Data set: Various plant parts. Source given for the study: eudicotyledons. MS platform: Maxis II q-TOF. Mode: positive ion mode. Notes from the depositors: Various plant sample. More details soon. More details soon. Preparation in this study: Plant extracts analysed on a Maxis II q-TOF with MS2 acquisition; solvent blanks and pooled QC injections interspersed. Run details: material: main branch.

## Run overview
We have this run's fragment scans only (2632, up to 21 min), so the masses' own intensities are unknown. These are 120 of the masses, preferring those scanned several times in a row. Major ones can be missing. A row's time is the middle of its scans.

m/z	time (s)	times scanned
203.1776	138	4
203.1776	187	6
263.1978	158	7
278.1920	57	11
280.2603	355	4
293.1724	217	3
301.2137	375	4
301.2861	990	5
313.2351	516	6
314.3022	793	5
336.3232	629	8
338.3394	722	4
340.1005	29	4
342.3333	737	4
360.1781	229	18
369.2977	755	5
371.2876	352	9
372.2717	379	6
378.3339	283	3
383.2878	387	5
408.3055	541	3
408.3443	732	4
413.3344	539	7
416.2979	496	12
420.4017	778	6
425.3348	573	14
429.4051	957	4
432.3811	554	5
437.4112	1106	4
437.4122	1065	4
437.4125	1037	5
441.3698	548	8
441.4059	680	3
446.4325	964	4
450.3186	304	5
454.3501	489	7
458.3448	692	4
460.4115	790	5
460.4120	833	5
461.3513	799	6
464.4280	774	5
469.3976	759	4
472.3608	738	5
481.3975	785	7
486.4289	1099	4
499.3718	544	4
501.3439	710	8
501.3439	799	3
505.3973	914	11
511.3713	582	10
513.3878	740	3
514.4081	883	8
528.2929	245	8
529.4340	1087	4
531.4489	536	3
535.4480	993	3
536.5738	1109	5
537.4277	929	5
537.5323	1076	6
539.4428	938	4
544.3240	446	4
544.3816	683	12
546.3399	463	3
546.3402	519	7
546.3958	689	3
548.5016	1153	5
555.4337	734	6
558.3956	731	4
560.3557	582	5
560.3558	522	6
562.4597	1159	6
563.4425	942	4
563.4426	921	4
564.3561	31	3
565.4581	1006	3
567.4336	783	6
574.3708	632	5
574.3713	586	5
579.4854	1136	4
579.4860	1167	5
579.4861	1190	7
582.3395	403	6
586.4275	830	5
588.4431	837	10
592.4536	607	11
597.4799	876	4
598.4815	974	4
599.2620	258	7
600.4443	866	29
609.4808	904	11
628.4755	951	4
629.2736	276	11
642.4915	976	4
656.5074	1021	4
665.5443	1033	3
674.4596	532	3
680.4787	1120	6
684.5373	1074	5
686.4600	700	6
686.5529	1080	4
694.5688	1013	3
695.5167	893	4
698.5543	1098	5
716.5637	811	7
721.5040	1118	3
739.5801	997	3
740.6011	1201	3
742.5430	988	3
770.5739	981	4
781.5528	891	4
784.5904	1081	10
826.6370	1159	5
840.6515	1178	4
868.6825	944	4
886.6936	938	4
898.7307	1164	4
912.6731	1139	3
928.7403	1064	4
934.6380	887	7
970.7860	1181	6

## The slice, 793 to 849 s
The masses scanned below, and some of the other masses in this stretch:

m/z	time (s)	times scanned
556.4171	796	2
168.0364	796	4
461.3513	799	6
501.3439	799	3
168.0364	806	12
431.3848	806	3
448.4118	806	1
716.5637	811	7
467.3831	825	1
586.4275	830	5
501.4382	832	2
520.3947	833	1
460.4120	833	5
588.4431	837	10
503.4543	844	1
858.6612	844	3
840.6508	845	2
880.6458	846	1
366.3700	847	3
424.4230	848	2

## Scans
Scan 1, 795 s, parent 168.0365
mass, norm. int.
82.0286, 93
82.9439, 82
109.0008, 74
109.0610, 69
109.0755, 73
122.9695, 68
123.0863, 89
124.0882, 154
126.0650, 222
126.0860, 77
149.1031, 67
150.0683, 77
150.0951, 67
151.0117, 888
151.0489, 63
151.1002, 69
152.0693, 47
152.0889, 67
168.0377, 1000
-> Tentative formulas, best first: C4H7N3NaO3+, score 0.08.

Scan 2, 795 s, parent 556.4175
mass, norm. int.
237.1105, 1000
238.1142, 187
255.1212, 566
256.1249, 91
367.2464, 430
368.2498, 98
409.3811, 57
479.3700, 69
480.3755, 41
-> Likely formula C31H54O7 ([M+NH4]+, ion C31H58NO7+). Estimated probability 0.76.
Peak formulas, by exact mass: m/z 479.3700 C29H51O5+ loss of C2H7NO2; m/z 409.3811 C30H49+; m/z 367.2464 C21H35O5+ loss of C10H23NO2; m/z 255.1212 C13H19O5+; m/z 237.1105 C13H17O4+

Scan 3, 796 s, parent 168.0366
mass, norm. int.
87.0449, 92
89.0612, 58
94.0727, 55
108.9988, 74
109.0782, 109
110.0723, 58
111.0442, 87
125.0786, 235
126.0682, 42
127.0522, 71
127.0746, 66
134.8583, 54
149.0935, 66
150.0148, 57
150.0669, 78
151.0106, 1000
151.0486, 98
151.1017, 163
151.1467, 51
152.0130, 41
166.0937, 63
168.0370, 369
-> Neutral losses: NH3 to 151.0106.

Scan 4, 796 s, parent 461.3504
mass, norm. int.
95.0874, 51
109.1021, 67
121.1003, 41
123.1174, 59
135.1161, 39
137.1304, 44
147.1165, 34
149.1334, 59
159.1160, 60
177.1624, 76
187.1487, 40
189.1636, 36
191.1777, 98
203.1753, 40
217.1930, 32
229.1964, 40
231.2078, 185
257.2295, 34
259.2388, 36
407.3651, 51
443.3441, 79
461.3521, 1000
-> Small ions: 149.1334 C11H17+, 123.1174 C9H15+, 109.1021 C8H13+. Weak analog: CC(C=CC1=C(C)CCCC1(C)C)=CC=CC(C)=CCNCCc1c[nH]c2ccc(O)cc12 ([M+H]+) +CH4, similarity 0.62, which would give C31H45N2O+.

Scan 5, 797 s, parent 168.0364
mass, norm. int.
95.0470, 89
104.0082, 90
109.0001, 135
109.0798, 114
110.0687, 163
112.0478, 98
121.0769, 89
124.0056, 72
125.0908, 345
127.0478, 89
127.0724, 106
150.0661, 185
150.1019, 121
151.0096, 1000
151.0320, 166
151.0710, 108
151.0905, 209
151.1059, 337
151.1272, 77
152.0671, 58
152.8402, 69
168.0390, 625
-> Neutral losses: NH3 to 151.0096.

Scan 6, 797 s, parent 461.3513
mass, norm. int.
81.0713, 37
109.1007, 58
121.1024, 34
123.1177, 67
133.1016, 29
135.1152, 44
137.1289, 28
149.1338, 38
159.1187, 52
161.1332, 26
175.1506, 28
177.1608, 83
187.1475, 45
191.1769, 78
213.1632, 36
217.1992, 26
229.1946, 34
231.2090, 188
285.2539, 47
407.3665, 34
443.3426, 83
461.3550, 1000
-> Neutral losses: H2O to 443.3426. Small ions: 149.1338 C11H17+, 123.1177 C9H15+, 121.1024 C9H13+, 81.0713 C6H9+.

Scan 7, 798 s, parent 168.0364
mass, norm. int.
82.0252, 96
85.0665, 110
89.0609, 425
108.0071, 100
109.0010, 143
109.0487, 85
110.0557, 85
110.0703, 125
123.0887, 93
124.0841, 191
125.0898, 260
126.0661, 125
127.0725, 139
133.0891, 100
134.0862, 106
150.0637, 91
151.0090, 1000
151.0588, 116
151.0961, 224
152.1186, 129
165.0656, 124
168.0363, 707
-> Neutral losses: NH3 to 151.0090.

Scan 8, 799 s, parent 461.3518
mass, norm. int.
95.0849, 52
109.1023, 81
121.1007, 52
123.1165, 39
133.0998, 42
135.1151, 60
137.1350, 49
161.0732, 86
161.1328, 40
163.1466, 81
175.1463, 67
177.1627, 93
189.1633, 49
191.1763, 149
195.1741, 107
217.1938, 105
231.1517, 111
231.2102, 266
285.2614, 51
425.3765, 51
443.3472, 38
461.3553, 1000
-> Neutral losses: HCl to 425.3765. Small ions: 109.1023 C8H13+.

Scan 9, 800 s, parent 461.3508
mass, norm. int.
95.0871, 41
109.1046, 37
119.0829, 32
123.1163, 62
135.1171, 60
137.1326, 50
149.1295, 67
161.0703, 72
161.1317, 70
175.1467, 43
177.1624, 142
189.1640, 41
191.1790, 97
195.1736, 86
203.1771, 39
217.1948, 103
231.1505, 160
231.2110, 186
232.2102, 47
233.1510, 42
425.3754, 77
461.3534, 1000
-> Neutral losses: HCl to 425.3754. Small ions: 135.1171 C10H15+, 95.0871 C7H11+.

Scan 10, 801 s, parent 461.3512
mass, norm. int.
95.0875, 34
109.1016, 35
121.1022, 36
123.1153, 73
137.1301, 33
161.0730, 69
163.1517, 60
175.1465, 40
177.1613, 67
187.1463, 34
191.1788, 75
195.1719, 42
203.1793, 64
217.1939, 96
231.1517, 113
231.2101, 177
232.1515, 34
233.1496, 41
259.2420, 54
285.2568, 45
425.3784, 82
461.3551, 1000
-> Small ions: 121.1022 C9H13+, 109.1016 C8H13+.

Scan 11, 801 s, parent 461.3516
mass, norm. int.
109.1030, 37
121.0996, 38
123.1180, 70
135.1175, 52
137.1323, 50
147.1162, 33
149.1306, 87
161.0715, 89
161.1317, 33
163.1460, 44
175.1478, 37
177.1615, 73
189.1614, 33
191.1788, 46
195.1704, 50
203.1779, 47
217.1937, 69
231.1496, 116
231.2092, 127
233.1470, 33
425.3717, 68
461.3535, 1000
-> Neutral losses: HCl to 425.3717. Small ions: 135.1175 C10H15+, 123.1180 C9H15+. Tentative formulas, best first: C31H45N2O+, score 0.36.

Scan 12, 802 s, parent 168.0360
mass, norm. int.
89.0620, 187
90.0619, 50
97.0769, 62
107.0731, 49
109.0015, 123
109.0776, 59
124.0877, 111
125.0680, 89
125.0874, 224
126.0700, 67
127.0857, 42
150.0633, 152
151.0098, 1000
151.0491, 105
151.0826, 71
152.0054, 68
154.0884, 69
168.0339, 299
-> Neutral losses: NH3 to 151.0098.

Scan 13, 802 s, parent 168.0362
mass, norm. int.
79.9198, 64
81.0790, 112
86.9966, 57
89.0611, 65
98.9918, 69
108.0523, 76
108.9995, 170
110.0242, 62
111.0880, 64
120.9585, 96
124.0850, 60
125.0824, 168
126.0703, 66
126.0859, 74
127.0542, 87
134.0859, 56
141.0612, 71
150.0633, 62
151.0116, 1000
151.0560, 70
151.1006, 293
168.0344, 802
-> Tentative formulas, best first: C4H7N3NaO3+, score 0.12.

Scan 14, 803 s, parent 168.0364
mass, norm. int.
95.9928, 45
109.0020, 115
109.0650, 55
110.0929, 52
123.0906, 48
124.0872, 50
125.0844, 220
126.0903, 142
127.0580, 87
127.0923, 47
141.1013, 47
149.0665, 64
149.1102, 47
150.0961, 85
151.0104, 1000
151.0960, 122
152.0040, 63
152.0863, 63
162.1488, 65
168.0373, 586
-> Neutral losses: NH3 to 151.0104.

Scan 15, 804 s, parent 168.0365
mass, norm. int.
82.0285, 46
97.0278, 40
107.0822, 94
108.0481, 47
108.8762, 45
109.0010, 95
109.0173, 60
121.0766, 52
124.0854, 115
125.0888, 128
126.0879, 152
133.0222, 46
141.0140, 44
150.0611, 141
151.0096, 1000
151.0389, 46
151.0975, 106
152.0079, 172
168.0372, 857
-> Tentative composition C4H7N3NaO3+. Estimated probability 0.63.
Candidates for C4H7N3O3 [M+Na]+, with the chance of each: N-(carbamoylcarbamoyl)acetamide, CC(=O)NC(=O)NC(N)=O (0.50); other (0.50)
Peak formulas, by exact mass: m/z 168.0372 C4H7N3NaO3+ (precursor); m/z 152.0079 C3H3N3NaO3+ loss of CH4; m/z 151.0096 C4H4N2NaO3+ loss of NH3; m/z 109.0010 C2H2N2NaO2+ loss of C2H5NO; m/z 82.0285 C4H4NO+ loss of H3N2NaO2

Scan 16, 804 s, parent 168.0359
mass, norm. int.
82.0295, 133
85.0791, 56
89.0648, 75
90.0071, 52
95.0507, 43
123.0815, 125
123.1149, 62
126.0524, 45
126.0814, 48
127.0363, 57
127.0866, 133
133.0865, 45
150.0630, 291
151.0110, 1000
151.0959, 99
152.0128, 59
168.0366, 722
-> Tentative formulas, best first: C4H7N3NaO3+, score 0.13.

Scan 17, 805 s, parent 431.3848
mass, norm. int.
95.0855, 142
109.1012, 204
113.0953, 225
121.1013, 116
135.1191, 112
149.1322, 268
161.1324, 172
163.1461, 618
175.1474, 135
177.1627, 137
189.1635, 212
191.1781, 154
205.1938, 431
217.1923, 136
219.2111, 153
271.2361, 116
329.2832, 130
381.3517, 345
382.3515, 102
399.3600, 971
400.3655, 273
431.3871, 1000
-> Tentative composition C29H51O2+. Estimated probability 0.63.
Peak formulas, by exact mass: m/z 431.3871 C29H51O2+ (precursor); m/z 399.3600 C28H47O+ loss of CH4O; m/z 381.3517 C28H45+; m/z 329.2832 C23H37O+ loss of C6H14O; m/z 219.2111 C16H27+; m/z 217.1923 C16H25+; m/z 205.1938 C15H25+; m/z 191.1781 C14H23+; m/z 189.1635 C14H21+; m/z 177.1627 C13H21+; m/z 175.1474 C13H19+; m/z 163.1461 C12H19+; m/z 161.1324 C12H17+; m/z 149.1322 C11H17+; m/z 121.1013 C9H13+; m/z 113.0953 C7H13O+; m/z 109.1012 C8H13+; m/z 95.0855 C7H11+

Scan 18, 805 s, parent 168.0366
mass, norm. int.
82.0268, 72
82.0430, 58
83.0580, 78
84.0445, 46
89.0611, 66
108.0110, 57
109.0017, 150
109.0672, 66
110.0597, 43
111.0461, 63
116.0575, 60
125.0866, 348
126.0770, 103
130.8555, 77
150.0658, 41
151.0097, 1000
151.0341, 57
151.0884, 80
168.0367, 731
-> Neutral losses: NH3 to 151.0097.

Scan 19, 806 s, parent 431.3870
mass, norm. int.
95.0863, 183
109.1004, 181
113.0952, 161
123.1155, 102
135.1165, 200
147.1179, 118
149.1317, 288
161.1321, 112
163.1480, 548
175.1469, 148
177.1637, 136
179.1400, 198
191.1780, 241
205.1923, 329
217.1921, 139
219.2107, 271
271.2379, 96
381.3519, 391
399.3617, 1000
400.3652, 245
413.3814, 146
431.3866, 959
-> Tentative composition C29H51O2+. Estimated probability 0.63.
Peak formulas, by exact mass: m/z 431.3866 C29H51O2+ (precursor); m/z 413.3814 C29H49O+ loss of H2O; m/z 399.3617 C28H47O+ loss of CH4O; m/z 381.3519 C28H45+; m/z 219.2107 C16H27+; m/z 217.1921 C16H25+; m/z 205.1923 C15H25+; m/z 191.1780 C14H23+; m/z 177.1637 C13H21+; m/z 175.1469 C13H19+; m/z 163.1480 C12H19+; m/z 161.1321 C12H17+; m/z 149.1317 C11H17+; m/z 147.1179 C11H15+; m/z 135.1165 C10H15+; m/z 123.1155 C9H15+; m/z 113.0952 C7H13O+; m/z 109.1004 C8H13+; m/z 95.0863 C7H11+

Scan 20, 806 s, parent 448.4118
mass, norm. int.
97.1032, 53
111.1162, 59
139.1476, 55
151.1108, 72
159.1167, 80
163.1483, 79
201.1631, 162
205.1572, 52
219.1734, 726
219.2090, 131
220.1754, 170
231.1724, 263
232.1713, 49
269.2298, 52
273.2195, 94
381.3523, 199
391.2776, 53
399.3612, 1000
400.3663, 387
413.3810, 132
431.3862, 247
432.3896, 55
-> Tentative composition C29H54NO2+. Estimated probability 0.57.
Peak formulas, by exact mass: m/z 431.3862 C29H51O2+ loss of NH3; m/z 413.3810 C29H49O+ loss of H2O + NH3; m/z 399.3612 C28H47O+; m/z 381.3523 C28H45+; m/z 232.1713 C15H22NO+; m/z 231.1724 C16H23O+; m/z 219.2090 C16H27+; m/z 219.1734 C15H23O+; m/z 205.1572 C14H21O+; m/z 201.1631 C15H21+; m/z 163.1483 C12H19+; m/z 159.1167 C12H15+; m/z 151.1108 C10H15O+; m/z 139.1476 C10H19+; m/z 111.1162 C8H15+

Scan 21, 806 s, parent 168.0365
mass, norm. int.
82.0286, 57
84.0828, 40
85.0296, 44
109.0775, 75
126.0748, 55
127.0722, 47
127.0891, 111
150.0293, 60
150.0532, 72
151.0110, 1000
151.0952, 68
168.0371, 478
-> Neutral losses: NH3 to 151.0110. Tentative formulas, best first: C4H7N3NaO3+, score 0.12.

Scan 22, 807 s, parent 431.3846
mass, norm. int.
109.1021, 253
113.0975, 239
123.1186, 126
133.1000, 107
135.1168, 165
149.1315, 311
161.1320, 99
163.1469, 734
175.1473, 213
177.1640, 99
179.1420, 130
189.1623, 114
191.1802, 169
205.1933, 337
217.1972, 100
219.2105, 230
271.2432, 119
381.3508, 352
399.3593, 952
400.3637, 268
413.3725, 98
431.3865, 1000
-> Tentative composition C29H51O2+. Estimated probability 0.63.
Peak formulas, by exact mass: m/z 431.3865 C29H51O2+ (precursor); m/z 413.3725 C29H49O+ loss of H2O; m/z 399.3593 C28H47O+ loss of CH4O; m/z 381.3508 C28H45+; m/z 271.2432 C20H31+ loss of C9H20O2; m/z 219.2105 C16H27+; m/z 217.1972 C16H25+; m/z 205.1933 C15H25+; m/z 191.1802 C14H23+; m/z 189.1623 C14H21+; m/z 179.1420 C12H19O+; m/z 177.1640 C13H21+; m/z 175.1473 C13H19+; m/z 163.1469 C12H19+; m/z 161.1320 C12H17+; m/z 149.1315 C11H17+; m/z 135.1168 C10H15+; m/z 133.1000 C10H13+; m/z 113.0975 C7H13O+; m/z 109.1021 C8H13+

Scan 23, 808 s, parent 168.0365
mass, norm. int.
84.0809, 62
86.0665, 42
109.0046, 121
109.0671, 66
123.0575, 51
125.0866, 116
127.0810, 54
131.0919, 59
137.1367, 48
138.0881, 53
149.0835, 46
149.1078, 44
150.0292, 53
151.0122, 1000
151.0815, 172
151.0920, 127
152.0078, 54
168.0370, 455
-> Tentative formulas, best first: C4H7N3NaO3+, score 0.09.

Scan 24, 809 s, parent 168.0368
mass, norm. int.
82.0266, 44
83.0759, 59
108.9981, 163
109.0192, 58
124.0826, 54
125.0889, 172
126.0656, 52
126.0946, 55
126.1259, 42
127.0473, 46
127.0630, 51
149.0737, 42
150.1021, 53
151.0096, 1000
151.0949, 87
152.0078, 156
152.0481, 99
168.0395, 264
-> Tentative composition C4H7N3NaO3+. Estimated probability 0.63.
Candidates for C4H7N3O3 [M+Na]+, with the chance of each: N-(carbamoylcarbamoyl)acetamide, CC(=O)NC(=O)NC(N)=O (0.50); other (0.50)
Peak formulas, by exact mass: m/z 168.0395 C4H7N3NaO3+ (precursor); m/z 152.0078 C3H3N3NaO3+ loss of CH4; m/z 151.0096 C4H4N2NaO3+ loss of NH3; m/z 82.0266 C2H5NNaO+ loss of C2H2N2O2

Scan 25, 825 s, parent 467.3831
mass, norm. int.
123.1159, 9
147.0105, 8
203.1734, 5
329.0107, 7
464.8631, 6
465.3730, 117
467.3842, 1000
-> Tentative composition C32H51O2+. A better scan would help confirm this.

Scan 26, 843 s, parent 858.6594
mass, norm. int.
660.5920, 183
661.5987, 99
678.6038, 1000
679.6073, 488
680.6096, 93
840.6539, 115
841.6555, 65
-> Likely the lipid HexCer 42:2;O5 (C48H91NO11, [M+H]+). Estimated probability 0.88.
Peak formulas, by exact mass: m/z 840.6539 C48H90NO10+ loss of H2O; m/z 678.6038 C42H80NO5+ loss of C6H12O6; m/z 661.5987 C39H81O7+ loss of C9H11NO4; m/z 660.5920 C42H78NO4+ loss of C6H14O7

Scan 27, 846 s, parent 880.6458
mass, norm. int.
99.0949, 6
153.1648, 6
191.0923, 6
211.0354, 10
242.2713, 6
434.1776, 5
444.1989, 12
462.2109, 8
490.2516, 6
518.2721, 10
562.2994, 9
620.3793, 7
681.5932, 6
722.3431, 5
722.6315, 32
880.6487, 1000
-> Appears at about the same time as scan 26, and together they fit one molecule, C48H91NO11, as [M+H]+ there and [M+Na]+ here. Likely the lipid HexCer 42:2;O5 (C48H91NO11, [M+Na]+). This ion alone may not settle the call. Estimated probability 0.81.
Peak formulas, by exact mass: m/z 880.6487 C48H91NNaO11+ (precursor); m/z 191.0923 C8H15O5+; m/z 153.1648 C11H21+

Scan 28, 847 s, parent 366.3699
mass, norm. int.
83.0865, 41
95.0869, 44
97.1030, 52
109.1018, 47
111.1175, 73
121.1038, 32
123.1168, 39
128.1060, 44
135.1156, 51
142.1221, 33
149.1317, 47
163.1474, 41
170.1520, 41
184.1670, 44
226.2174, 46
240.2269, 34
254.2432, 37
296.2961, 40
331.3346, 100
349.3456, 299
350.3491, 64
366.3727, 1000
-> Likely formula C24H47NO ([M+H]+, ion C24H48NO+). Estimated probability 0.95. Class: Fatty Acyls.
Peak formulas, by exact mass: m/z 366.3727 C24H48NO+ (precursor); m/z 349.3456 C24H45O+ loss of NH3; m/z 331.3346 C24H43+ loss of H2O + NH3; m/z 296.2961 C19H38NO+ loss of C5H10; m/z 226.2174 C14H28NO+ loss of C10H20; m/z 170.1520 C10H20NO+ loss of C14H28; m/z 163.1474 C12H19+; m/z 149.1317 C11H17+; m/z 142.1221 C8H16NO+; m/z 135.1156 C10H15+; m/z 128.1060 C7H14NO+; m/z 123.1168 C9H15+; m/z 111.1175 C8H15+; m/z 109.1018 C8H13+; m/z 95.0869 C7H11+; m/z 83.0865 C6H11+

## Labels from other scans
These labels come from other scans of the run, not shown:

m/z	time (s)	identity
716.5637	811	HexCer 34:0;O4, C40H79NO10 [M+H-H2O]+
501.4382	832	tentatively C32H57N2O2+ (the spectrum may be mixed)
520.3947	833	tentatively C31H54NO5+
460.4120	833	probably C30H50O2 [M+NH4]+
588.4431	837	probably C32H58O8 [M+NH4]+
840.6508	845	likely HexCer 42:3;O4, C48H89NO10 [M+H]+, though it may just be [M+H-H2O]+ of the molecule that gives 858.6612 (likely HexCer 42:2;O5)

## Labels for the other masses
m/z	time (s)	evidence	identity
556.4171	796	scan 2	probably C31H54O7 [M+NH4]+
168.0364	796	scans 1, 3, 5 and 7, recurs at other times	unassigned (perhaps background, or a peak's tail)
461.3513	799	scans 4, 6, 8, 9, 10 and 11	unassigned
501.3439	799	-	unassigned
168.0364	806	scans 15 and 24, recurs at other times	tentatively C4H7N3NaO3+ (perhaps background, or a peak's tail)
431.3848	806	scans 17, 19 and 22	tentatively C29H51O2+
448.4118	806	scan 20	tentatively C29H54NO2+
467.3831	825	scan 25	tentatively C32H51O2+
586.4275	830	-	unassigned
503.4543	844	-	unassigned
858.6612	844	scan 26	likely HexCer 42:2;O5, C48H91NO11 [M+H]+
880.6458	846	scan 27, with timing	probably [M+Na]+ of the molecule that gives 858.6612 (likely HexCer 42:2;O5)
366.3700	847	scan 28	probably C24H47NO [M+H]+
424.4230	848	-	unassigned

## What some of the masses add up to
- At 844 s, 2 masses probably come from one molecule, likely HexCer 42:2;O5 (C48H91NO11): 858.6612 [M+H]+ and 880.6458 [M+Na]+.